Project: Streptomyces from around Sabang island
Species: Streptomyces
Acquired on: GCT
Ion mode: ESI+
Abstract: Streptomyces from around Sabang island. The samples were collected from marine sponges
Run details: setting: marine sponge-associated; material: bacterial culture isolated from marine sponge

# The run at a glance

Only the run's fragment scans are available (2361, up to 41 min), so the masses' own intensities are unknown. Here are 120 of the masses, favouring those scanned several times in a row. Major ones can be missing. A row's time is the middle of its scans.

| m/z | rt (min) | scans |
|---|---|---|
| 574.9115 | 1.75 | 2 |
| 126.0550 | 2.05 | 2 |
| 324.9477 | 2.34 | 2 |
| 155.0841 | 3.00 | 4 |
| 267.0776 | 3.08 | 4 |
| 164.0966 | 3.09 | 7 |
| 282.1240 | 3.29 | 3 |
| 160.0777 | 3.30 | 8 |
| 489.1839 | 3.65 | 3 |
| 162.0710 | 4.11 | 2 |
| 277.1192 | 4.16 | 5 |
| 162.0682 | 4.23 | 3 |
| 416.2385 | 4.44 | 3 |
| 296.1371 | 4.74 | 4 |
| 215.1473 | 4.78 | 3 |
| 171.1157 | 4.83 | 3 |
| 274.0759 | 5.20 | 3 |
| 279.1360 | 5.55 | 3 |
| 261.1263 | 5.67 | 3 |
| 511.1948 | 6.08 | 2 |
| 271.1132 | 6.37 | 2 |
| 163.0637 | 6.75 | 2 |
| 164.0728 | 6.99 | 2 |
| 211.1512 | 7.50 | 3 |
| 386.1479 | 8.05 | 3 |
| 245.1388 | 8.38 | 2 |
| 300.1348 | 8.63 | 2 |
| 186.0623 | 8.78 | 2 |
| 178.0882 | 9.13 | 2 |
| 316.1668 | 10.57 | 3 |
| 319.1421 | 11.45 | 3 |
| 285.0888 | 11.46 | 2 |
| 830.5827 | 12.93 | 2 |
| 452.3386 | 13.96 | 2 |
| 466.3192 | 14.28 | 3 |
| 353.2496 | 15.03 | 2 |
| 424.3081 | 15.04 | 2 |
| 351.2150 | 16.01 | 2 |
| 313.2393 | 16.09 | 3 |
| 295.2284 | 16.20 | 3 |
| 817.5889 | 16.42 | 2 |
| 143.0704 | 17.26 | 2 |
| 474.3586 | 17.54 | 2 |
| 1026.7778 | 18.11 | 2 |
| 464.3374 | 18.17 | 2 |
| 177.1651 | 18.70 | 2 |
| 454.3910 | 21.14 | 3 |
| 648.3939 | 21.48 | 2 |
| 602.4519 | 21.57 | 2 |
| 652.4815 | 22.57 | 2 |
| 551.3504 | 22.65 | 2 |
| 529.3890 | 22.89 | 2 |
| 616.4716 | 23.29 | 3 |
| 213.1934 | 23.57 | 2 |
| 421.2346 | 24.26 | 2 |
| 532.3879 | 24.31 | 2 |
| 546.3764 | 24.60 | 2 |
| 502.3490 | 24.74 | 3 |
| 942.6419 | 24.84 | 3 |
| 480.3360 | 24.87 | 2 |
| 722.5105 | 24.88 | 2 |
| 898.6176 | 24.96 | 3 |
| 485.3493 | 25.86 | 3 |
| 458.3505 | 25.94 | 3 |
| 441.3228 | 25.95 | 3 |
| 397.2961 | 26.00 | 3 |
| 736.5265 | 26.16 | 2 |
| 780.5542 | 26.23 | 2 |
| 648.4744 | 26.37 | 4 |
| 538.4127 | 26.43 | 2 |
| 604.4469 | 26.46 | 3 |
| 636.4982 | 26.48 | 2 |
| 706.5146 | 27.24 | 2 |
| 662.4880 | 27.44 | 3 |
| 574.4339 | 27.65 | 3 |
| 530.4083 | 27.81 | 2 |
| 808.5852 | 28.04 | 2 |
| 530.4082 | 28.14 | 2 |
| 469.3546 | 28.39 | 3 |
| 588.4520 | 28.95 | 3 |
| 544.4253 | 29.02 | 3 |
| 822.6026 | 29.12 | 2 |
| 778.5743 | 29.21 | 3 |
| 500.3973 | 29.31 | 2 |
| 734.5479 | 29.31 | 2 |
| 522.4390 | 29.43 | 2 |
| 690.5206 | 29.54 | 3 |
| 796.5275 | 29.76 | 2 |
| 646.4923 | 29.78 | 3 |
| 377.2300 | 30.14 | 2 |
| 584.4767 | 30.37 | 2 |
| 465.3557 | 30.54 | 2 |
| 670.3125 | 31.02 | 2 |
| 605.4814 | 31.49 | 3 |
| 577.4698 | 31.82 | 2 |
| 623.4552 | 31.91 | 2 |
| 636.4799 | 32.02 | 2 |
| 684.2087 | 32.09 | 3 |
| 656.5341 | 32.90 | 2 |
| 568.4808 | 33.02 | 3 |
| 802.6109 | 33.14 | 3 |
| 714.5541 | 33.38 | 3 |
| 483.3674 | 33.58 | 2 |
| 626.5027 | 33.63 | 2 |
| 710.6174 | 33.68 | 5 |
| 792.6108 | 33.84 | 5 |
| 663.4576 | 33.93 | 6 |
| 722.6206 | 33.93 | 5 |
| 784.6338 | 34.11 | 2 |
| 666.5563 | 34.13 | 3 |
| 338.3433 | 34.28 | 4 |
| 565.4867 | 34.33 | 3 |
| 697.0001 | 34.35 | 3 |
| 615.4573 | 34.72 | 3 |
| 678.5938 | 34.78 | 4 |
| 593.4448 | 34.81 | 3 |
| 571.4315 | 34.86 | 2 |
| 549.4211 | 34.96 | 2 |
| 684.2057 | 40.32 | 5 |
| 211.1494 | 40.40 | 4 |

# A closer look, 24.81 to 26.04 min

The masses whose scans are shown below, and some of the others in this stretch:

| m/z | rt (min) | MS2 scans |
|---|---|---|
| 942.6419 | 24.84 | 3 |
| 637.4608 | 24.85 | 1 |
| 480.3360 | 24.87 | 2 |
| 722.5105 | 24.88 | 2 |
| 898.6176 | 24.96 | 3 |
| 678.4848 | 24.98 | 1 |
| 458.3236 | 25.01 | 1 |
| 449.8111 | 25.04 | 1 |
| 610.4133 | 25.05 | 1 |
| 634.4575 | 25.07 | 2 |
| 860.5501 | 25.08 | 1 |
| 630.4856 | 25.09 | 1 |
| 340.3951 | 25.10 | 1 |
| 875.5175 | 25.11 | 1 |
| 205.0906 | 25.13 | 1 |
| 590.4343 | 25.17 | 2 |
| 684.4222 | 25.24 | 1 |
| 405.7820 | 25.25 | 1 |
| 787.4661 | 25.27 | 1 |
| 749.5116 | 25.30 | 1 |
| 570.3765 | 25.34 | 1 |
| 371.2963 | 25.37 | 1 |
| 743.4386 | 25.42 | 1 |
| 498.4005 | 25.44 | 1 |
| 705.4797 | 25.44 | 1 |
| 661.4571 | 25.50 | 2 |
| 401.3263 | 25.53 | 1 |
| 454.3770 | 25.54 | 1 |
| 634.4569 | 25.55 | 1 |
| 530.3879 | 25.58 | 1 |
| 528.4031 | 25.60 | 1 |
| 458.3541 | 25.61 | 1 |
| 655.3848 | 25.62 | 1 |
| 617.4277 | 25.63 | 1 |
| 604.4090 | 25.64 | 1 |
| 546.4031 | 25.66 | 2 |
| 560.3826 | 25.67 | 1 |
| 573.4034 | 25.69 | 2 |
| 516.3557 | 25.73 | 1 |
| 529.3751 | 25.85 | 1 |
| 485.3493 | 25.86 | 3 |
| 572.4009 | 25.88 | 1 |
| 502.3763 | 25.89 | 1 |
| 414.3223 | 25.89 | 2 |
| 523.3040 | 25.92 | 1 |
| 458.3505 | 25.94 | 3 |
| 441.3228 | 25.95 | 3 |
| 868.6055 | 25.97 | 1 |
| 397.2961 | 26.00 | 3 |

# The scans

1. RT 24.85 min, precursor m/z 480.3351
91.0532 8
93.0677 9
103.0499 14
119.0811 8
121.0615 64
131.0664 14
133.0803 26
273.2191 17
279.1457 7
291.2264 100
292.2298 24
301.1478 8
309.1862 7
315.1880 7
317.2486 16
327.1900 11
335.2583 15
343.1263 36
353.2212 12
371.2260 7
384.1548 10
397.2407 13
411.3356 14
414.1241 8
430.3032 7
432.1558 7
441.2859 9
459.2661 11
Tentative composition C27H46NO6+. Some main peaks are unassigned, so the spectrum may be mixed.

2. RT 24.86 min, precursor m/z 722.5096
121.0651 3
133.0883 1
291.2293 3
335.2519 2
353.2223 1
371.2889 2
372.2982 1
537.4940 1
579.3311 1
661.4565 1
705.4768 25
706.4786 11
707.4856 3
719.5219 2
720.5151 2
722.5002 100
Formula candidates: C39H74NNaO7P+ 0.11. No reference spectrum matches.

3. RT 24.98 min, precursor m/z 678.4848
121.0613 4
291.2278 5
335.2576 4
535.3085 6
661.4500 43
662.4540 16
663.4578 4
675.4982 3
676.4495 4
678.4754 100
Ion formula C35H68NO11+; adduct and structure open. Estimated probability 0.96.
Peak formulas, by exact mass: 335.2576: C21H35O3+ | 661.4500: C35H65O11+ (NH3 lost) | 678.4754: C35H68NO11+ precursor

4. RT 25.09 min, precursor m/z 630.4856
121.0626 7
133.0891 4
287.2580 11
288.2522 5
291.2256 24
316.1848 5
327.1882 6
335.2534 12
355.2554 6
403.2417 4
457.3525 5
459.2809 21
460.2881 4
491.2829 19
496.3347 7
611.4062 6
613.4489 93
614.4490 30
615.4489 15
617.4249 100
Tentative composition C31H68NO11+.

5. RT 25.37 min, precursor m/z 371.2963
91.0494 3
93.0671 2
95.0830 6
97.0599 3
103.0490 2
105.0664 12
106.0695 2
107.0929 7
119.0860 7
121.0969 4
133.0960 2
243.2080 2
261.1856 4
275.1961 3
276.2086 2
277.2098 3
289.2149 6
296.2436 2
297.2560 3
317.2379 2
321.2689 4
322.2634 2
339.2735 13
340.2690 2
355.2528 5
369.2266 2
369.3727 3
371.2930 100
Tentative composition C25H39O2+.

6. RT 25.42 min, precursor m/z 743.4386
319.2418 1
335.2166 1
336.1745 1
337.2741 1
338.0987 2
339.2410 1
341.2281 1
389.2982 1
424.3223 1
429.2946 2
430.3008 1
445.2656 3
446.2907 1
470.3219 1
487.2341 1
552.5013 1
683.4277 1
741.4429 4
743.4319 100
Tentative composition C40H64NaO11+.

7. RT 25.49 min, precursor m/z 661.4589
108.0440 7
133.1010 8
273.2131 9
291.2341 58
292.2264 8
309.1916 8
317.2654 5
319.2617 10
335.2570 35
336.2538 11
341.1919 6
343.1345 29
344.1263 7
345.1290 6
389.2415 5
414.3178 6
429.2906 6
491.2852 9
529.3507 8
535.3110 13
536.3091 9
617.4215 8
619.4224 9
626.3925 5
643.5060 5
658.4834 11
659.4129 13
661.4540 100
By mass alone: 133.1010 C10H13+. No confident formula. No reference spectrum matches.

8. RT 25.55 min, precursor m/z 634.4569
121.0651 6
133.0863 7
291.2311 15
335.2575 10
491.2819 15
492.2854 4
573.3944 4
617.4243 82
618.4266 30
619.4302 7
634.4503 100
Ion formula C33H64NO10+; adduct and structure open. Estimated probability 0.91.
Peak formulas, by exact mass: 121.0651: C8H9O+ | 133.0863: C6H13O3+ | 291.2311: C19H31O2+ | 335.2575: C21H35O3+ | 617.4243: C33H61O10+ (NH3 lost) | 634.4503: C33H64NO10+ precursor

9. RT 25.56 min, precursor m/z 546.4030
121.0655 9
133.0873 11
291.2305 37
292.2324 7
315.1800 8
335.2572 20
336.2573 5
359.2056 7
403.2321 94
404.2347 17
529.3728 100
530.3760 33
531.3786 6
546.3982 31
Likely formula C29H52O8 ([M+NH4]+, ion C29H56NO8+). Estimated probability 0.89. Class: Benzene and substituted derivatives.
Peak formulas, by exact mass: 121.0655: C8H9O+ | 291.2305: C19H31O2+ | 315.1800: C16H27O6+ | 359.2056: C18H31O7+ | 403.2321: C20H35O8+ | 529.3728: C29H53O8+ (NH3 lost) | 546.3982: C29H56NO8+ precursor
Possible structures for C29H52O8 [M+NH4]+ (probability): CCCCCCC(C)(C)c1ccc(OCCOCCOCCOCCOCCOCCOCCO)cc1 (8%) | CCCCCCCCCc1ccc(OCCOCCOCCOCCOCCOCCOCCO)cc1 (5%) | not listed (87%)

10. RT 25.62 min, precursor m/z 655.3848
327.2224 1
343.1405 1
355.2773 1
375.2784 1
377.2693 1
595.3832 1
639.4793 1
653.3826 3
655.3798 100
Tentative composition C33H60KO10+. Another ion of the same compound would help confirm this.

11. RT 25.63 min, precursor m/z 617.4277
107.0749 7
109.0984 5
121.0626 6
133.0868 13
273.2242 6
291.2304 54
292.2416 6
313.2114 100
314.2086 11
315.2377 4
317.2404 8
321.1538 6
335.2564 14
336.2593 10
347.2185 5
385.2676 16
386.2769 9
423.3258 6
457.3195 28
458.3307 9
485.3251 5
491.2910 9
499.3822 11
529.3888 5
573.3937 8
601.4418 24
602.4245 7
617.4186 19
Tentative composition C33H61O10+. Another ion of the same compound would help confirm this.

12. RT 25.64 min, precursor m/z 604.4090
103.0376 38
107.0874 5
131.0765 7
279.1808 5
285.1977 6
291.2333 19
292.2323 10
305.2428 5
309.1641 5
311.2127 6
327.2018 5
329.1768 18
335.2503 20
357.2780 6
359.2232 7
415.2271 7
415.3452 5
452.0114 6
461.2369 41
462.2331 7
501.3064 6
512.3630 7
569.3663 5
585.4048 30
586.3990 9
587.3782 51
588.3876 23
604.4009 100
Mass differences fit NH3 to 587.3782, H2O to 586.3990. No confident formula. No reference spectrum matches.

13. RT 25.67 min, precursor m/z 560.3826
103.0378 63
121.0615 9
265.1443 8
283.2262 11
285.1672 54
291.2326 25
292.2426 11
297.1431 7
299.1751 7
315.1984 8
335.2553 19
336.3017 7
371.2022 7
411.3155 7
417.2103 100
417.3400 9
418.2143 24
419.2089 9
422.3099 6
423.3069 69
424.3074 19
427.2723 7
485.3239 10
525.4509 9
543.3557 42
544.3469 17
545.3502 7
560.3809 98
Mass differences fit NH3 to 543.3557. No confident formula. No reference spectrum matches.

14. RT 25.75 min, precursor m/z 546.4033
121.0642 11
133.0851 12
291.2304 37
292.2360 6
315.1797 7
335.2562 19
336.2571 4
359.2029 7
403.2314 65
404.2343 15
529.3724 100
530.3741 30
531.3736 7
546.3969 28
Likely formula C29H52O8 ([M+NH4]+, ion C29H56NO8+). Estimated probability 0.89. Class: Benzene and substituted derivatives.
Peak formulas, by exact mass: 121.0642: C8H9O+ | 291.2304: C19H31O2+ | 315.1797: C16H27O6+ | 403.2314: C20H35O8+ | 529.3724: C29H53O8+ (NH3 lost) | 546.3969: C29H56NO8+ precursor
Possible structures for C29H52O8 [M+NH4]+ (probability): CCCCCCC(C)(C)c1ccc(OCCOCCOCCOCCOCCOCCOCCO)cc1 (8%) | CCCCCCCCCc1ccc(OCCOCCOCCOCCOCCOCCOCCO)cc1 (5%) | not listed (87%)

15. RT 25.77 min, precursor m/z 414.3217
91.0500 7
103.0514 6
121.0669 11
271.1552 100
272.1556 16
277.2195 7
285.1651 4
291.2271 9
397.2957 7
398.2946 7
Formula candidates: C23H44NO5+ 0.31. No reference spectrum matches.

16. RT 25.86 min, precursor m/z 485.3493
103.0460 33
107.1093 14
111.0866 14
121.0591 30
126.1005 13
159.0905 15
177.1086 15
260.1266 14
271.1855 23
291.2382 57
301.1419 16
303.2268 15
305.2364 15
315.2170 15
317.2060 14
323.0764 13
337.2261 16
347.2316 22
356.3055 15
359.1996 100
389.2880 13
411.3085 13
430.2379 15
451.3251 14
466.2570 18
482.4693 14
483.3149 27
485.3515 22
Tentative composition C27H49O7+. Another ion of the same compound would help confirm this. Some main peaks are unassigned, so the spectrum may be mixed.

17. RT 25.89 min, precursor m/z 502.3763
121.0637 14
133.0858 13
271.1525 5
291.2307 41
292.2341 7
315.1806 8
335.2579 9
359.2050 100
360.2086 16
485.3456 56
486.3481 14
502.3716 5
Likely formula C27H48O7 ([M+NH4]+, ion C27H52NO7+). Estimated probability 0.95.
Peak formulas, by exact mass: 315.1806: C16H27O6+ | 359.2050: C18H31O7+ | 485.3456: C27H49O7+ (NH3 lost) | 502.3716: C27H52NO7+ precursor
Possible structures for C27H48O7 [M+NH4]+ (probability): CCCCCCC(C)(C)c1ccc(OCCOCCOCCOCCOCCOCCO)cc1 (16%) | CCCCCCCCCc1ccc(OCCOCCOCCOCCOCCOCCO)cc1 (4%) | not listed (80%)

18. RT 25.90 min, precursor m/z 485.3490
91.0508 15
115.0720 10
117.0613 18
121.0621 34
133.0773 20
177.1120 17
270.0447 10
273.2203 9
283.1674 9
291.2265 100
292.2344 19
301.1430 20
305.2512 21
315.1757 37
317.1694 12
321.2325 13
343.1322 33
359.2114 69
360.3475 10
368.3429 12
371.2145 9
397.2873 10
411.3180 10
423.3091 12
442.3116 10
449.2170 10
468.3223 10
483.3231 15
Comes out with scan 17, and the two masses fit one molecule, C27H48O7, as [M+NH4]+ there and [M+H]+ here. The ion is then C27H49O7+.

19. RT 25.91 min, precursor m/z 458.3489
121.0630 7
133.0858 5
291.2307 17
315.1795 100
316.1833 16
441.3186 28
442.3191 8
Likely formula C25H44O6 ([M+NH4]+, ion C25H48NO6+). Estimated probability 0.93.
Peak formulas, by exact mass: 315.1795: C16H27O6+
Possible structures for C25H44O6 [M+NH4]+ (probability): CCCCCCC(C)(C)c1ccc(OCCOCCOCCOCCOCCO)cc1 (26%) | CCCCCCCCCc1ccc(OCCOCCOCCOCCOCCO)cc1 (11%) | CCCCCC(C)(CC)c1ccc(OCCOCCOCCOCCOCCO)cc1 (4%) | not listed (59%)

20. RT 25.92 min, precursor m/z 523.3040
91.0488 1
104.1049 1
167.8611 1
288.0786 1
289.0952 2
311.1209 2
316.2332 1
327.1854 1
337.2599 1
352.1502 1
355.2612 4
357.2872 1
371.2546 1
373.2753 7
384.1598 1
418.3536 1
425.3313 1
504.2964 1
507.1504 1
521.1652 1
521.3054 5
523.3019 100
Comes out with scan 17, and the two masses fit one molecule, C27H48O7, as [M+NH4]+ there and [M+K]+ here. That would make the ion C27H48KO7+.
Peak formulas, by exact mass: 337.2599: C17H37O6+ | 355.2612: C19H40KO3+ | 371.2546: C19H40KO4+ | 373.2753: C24H37O3+ | 523.3019: C27H48KO7+ precursor

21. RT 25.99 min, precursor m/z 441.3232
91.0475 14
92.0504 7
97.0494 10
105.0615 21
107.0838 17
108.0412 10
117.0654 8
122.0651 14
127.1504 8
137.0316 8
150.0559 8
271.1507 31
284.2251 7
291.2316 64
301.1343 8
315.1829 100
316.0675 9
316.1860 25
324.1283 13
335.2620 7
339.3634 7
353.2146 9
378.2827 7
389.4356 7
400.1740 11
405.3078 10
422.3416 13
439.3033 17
Appears at about the same time as scan 19, and the two masses fit one molecule, C25H44O6, as [M+NH4]+ there and [M+H]+ here. The ion is then C25H45O6+.

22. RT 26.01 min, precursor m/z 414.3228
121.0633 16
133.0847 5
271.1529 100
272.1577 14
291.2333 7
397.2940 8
Tentatively CCCCCCC(C)(C)c1ccc(OCCOCCOCCOCCO)cc1 or a related isomer (C23H40O5, [M+NH4]+). Estimated probability 0.51.
Peak formulas, by exact mass: 271.1529: C14H23O5+ | 397.2940: C23H41O5+ (NH3 lost)
Possible structures for C23H40O5 [M+NH4]+ (probability): CCCCCCC(C)(C)c1ccc(OCCOCCOCCOCCO)cc1 (41%) | not listed (59%)

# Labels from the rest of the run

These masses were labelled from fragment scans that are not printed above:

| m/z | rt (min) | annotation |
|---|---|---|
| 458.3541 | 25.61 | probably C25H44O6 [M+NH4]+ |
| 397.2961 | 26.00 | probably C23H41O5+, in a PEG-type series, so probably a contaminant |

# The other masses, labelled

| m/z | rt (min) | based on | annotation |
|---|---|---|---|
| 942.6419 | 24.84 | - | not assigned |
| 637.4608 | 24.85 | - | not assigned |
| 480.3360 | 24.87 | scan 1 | tentatively C27H46NO6+ (the spectrum may be mixed), in a PEG-type series, so probably a contaminant |
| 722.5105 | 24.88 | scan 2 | not assigned |
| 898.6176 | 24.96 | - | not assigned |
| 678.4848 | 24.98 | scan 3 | C35H68NO11+ |
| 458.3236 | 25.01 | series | likely a PEG-type polymer or detergent, one of a series 44.026 Da apart in neutral mass |
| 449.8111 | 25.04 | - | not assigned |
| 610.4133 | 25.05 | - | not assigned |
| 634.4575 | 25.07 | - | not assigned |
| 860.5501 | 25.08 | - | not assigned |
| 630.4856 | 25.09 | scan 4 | tentatively C31H68NO11+ |
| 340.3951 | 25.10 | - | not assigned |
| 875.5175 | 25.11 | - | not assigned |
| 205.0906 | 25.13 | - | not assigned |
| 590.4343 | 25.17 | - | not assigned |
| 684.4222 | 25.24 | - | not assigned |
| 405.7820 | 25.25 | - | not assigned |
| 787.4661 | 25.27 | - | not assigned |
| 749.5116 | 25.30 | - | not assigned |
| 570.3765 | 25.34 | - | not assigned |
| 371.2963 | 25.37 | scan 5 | tentatively C25H39O2+ |
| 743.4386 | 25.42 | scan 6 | tentatively C40H64NaO11+ |
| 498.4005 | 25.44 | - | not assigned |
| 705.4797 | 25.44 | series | likely a PEG-type polymer or detergent, one of a series 44.026 Da apart in neutral mass |
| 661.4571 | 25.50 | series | likely a PEG-type polymer or detergent, one of a series 44.026 Da apart in neutral mass |
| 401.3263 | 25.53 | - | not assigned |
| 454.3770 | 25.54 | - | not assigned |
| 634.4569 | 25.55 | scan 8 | C33H64NO10+ |
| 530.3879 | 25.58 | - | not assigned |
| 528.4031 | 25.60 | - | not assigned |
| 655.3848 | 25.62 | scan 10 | tentatively C33H60KO10+ |
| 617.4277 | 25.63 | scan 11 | tentatively C33H61O10+, in a PEG-type series, so probably a contaminant |
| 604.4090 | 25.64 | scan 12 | not assigned |
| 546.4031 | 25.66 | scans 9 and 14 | probably C29H52O8 [M+NH4]+ |
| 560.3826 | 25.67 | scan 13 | not assigned |
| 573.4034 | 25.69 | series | likely a PEG-type polymer or detergent, one of a series 44.026 Da apart in neutral mass |
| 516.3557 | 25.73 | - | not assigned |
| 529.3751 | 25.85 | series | likely a PEG-type polymer or detergent, one of a series 44.026 Da apart in neutral mass |
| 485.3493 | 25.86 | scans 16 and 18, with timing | probably [M+H]+ of the molecule that gives 502.3763 (C27H48O7) |
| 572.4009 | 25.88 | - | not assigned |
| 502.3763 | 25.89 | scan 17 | probably C27H48O7 [M+NH4]+ |
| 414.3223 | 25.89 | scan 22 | tentatively CCCCCCC(C)(C)c1ccc(OCCOCCOCCOCCO)cc1 or an isomer, C23H40O5 [M+NH4]+, usually a lab contaminant |
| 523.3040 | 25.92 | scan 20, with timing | probably [M+K]+ of the molecule that gives 502.3763 (C27H48O7) |
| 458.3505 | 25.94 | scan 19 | probably C25H44O6 [M+NH4]+ |
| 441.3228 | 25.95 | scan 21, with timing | probably [M+H]+ of the molecule that gives 458.3505 (C25H44O6) |
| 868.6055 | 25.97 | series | likely a PEG-type polymer or detergent, one of a series 44.026 Da apart in neutral mass |

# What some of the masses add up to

- At 25.89 min, 3 masses probably come from one molecule, C27H48O7: 502.3763 [M+NH4]+, 485.3493 [M+H]+ and 523.3040 [M+K]+.
- At 25.94 min, 2 masses probably come from one molecule, C25H44O6: 458.3505 [M+NH4]+ and 441.3228 [M+H]+.